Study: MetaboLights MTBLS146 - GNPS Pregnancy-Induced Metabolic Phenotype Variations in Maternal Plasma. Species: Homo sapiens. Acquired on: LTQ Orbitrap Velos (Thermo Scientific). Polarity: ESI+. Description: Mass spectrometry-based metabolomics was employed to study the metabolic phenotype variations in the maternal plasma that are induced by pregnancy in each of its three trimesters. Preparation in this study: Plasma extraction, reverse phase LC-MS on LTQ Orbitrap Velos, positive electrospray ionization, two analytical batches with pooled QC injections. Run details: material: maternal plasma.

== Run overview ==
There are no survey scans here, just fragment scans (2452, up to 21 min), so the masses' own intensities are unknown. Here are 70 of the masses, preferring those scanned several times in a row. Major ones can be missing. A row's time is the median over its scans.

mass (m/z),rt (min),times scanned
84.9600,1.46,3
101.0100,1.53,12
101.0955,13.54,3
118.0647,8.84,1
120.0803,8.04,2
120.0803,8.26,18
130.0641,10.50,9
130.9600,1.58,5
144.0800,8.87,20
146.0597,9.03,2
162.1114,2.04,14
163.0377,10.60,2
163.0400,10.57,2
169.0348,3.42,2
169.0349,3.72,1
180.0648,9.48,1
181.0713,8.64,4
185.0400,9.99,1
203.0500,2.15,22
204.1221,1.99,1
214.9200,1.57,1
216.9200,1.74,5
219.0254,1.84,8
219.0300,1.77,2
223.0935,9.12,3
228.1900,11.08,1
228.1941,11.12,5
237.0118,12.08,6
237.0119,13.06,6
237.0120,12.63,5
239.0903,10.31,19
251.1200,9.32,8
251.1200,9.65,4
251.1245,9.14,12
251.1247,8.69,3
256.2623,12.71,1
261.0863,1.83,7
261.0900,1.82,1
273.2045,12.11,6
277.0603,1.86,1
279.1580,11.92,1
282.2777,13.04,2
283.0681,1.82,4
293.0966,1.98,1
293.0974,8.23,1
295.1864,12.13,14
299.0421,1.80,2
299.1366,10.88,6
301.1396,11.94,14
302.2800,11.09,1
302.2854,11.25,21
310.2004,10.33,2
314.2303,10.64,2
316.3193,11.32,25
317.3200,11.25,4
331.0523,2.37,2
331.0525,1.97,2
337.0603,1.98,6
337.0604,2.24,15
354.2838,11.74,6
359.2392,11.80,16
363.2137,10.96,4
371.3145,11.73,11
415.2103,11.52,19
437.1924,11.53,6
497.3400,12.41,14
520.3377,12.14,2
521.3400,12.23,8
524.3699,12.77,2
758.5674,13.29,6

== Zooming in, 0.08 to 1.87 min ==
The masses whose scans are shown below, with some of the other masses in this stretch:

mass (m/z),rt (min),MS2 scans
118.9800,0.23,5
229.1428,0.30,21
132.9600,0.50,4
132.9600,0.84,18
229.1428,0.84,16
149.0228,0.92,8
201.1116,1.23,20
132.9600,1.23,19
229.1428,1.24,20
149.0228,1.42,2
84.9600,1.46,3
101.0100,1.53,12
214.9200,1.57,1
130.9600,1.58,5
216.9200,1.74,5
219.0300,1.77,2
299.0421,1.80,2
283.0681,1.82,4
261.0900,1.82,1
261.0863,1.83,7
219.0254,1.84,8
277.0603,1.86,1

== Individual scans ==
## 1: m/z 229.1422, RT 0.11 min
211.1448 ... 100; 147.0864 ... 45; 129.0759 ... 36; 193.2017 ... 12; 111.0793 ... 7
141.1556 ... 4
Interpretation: Tentative composition C12H21O4+. This scan alone may not settle the call. Some main peaks are unassigned, so the spectrum may be mixed.

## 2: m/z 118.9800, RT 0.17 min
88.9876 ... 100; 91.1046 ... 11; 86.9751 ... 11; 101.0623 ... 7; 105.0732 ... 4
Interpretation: Reads as inorganic or metal-containing ion. This scan alone may not settle the call.

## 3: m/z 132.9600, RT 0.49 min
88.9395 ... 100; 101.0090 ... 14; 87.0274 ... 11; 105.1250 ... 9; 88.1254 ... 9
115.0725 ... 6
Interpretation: Reads as inorganic or metal-containing ion. This scan alone may not settle the call.

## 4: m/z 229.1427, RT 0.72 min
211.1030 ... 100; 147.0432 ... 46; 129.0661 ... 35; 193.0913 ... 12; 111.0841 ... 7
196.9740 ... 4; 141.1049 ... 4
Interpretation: Tentative composition C12H21O4+. This scan alone may not settle the call. Some main peaks are unassigned, so the spectrum may be mixed.

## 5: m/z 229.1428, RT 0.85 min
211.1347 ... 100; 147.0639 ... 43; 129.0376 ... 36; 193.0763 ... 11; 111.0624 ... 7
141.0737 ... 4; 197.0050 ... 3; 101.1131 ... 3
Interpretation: Tentative composition C12H21O4+. This scan alone may not settle the call.
Peaks:
  147.0639 C6H11O4+ (loss of C6H10)
  211.1347 C12H19O3+ (loss of H2O)

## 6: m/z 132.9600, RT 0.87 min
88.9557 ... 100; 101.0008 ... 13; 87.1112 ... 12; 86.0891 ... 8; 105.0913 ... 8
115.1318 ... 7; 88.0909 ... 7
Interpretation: Reads as inorganic or metal-containing ion. This scan alone may not settle the call.

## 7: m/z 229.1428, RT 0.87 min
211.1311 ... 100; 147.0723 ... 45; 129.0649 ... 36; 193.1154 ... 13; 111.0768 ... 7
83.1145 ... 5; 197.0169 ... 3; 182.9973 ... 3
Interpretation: Ion C12H21O4+, likely [M+H]+ of C12H20O4; structure open.
Peaks:
  211.1311 C12H19O3+ (loss of H2O)

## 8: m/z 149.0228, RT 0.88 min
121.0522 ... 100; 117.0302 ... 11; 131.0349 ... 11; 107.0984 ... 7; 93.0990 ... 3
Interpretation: Tentative composition C8H5O3+. This scan alone may not settle the call. Some main peaks are unassigned, so the spectrum may be mixed.

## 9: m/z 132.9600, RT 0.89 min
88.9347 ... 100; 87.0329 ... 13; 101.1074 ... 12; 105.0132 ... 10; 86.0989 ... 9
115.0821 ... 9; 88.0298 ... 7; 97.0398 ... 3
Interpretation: Reads as inorganic or metal-containing ion. This scan alone may not settle the call.

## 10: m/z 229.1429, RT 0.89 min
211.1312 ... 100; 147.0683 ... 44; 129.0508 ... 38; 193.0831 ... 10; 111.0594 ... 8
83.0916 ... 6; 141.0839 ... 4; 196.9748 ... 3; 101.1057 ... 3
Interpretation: Tentative composition C12H21O4+. This scan alone may not settle the call.
Peaks:
  211.1312 C12H19O3+ (loss of H2O)

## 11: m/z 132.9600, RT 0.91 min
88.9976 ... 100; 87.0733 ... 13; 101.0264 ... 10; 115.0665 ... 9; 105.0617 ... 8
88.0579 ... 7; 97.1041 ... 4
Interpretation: Reads as inorganic or metal-containing ion. This scan alone may not settle the call.

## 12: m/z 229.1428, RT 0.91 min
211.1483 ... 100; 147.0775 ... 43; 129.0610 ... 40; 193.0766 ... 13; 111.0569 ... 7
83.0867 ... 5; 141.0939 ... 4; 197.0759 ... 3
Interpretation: Tentative composition C12H21O4+. This scan alone may not settle the call. Some main peaks are unassigned, so the spectrum may be mixed.

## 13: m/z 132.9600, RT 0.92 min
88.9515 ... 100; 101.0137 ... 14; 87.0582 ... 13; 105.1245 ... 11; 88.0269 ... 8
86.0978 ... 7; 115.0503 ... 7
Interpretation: Reads as inorganic or metal-containing ion. This scan alone may not settle the call.

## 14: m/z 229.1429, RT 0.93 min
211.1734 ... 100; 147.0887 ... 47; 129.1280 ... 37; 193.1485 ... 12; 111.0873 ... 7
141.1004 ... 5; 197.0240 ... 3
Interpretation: Tentative composition C12H21O4+. This scan alone may not settle the call. Some main peaks are unassigned, so the spectrum may be mixed.

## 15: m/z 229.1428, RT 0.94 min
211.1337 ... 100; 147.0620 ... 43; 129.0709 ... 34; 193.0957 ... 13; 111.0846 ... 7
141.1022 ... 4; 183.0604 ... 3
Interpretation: Tentative composition C12H21O4+. This scan alone may not settle the call.
Peaks:
  129.0709 C10H9+
  211.1337 C12H19O3+ (loss of H2O)

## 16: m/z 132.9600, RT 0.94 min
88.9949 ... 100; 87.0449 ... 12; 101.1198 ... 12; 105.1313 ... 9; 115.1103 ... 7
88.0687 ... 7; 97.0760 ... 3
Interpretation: Reads as inorganic or metal-containing ion. This scan alone may not settle the call.

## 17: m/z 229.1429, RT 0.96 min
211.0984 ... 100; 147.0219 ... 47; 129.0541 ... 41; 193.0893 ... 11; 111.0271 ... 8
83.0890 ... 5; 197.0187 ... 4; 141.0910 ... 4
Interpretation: Tentative composition C12H21O4+. This scan alone may not settle the call. Some main peaks are unassigned, so the spectrum may be mixed.

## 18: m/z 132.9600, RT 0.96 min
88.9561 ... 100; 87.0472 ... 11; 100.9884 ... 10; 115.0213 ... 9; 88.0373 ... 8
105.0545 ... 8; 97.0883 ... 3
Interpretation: Reads as inorganic or metal-containing ion. This scan alone may not settle the call.

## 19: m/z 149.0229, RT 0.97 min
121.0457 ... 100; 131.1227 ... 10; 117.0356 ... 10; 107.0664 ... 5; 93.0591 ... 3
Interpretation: Tentative composition C8H5O3+. This scan alone may not settle the call. Some main peaks are unassigned, so the spectrum may be mixed.

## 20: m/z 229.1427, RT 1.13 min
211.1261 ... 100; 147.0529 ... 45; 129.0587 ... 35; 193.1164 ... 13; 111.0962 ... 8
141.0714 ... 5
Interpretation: Tentative composition C12H21O4+. This scan alone may not settle the call. Some main peaks are unassigned, so the spectrum may be mixed.

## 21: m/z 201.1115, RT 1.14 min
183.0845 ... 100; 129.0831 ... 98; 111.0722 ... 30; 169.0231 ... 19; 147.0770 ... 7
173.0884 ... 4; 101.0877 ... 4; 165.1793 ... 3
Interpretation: Tentative composition C10H17O4+. This scan alone may not settle the call. Some main peaks are unassigned, so the spectrum may be mixed.

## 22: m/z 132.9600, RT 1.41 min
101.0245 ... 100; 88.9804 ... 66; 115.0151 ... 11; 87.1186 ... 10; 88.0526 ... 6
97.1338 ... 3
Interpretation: Reads as inorganic or metal-containing ion. This scan alone may not settle the call.

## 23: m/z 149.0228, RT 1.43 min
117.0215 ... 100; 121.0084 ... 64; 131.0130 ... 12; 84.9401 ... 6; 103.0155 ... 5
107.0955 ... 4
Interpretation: Tentative composition C8H5O3+. This scan alone may not settle the call. Some main peaks are unassigned, so the spectrum may be mixed.

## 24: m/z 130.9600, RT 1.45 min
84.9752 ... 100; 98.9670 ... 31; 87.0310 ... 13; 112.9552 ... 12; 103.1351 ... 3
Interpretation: Reads as inorganic or metal-containing ion. This scan alone may not settle the call.

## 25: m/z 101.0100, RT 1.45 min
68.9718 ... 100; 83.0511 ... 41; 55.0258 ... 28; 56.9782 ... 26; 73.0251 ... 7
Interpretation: Reads as inorganic or metal-containing ion. This scan alone may not settle the call.

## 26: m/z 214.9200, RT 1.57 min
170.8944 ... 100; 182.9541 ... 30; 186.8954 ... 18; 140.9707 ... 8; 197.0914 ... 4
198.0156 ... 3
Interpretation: Reads as inorganic or metal-containing ion. This scan alone may not settle the call.

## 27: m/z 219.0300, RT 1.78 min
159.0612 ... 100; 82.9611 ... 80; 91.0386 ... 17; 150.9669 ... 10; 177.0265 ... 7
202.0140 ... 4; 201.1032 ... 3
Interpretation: Reads as inorganic or metal-containing ion. This scan alone may not settle the call.

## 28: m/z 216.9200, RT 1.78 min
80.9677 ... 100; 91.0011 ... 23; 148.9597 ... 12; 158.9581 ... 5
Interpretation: Reads as inorganic or metal-containing ion. This scan alone may not settle the call.

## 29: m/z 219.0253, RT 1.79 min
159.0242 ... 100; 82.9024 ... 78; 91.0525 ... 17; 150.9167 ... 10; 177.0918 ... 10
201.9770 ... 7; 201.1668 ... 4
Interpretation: Reads as inorganic or metal-containing ion. This scan alone may not settle the call.

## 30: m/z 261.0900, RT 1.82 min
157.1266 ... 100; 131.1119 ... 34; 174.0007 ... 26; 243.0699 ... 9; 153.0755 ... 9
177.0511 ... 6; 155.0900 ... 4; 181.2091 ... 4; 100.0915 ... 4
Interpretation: The ion is C8H18N2NaO4S+. This scan alone may not settle the call. Some main peaks are unassigned, so the spectrum may be mixed.

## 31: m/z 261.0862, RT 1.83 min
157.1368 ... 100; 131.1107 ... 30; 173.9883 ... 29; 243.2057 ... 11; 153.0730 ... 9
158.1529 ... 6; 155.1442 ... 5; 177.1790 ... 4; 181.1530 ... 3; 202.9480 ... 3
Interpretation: The ion is C8H18N2NaO4S+. This scan alone may not settle the call. Some main peaks are unassigned, so the spectrum may be mixed.

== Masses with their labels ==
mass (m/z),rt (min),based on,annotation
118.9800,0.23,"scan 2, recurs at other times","probably an inorganic or metal-containing ion (perhaps background, or a peak's tail)"
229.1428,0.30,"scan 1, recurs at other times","tentatively C12H21O4+ (the spectrum may be mixed) (perhaps background, or a peak's tail)"
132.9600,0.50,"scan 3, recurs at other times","probably an inorganic or metal-containing ion (perhaps background, or a peak's tail)"
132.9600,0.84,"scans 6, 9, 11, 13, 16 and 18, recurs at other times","probably an inorganic or metal-containing ion (perhaps background, or a peak's tail)"
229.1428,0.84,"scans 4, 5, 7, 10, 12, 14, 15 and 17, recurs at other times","probably C12H20O4 [M+H]+ (perhaps background, or a peak's tail)"
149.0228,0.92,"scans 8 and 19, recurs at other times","tentatively C8H5O3+ (the spectrum may be mixed) (perhaps background, or a peak's tail)"
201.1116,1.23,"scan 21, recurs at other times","tentatively C10H17O4+ (the spectrum may be mixed) (perhaps background, or a peak's tail)"
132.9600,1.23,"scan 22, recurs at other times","probably an inorganic or metal-containing ion (perhaps background, or a peak's tail)"
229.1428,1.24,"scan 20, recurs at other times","tentatively C12H21O4+ (the spectrum may be mixed) (perhaps background, or a peak's tail)"
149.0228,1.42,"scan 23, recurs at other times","tentatively C8H5O3+ (the spectrum may be mixed) (perhaps background, or a peak's tail)"
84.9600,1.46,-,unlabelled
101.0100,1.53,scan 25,probably an inorganic or metal-containing ion
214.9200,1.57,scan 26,probably an inorganic or metal-containing ion
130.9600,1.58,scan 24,probably an inorganic or metal-containing ion
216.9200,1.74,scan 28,probably an inorganic or metal-containing ion
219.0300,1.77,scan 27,probably an inorganic or metal-containing ion
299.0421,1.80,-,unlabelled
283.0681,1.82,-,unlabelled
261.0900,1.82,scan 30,probably C8H18N2NaO4S+ (the spectrum may be mixed)
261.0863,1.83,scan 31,probably C8H18N2NaO4S+ (the spectrum may be mixed)
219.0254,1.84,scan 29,probably an inorganic or metal-containing ion
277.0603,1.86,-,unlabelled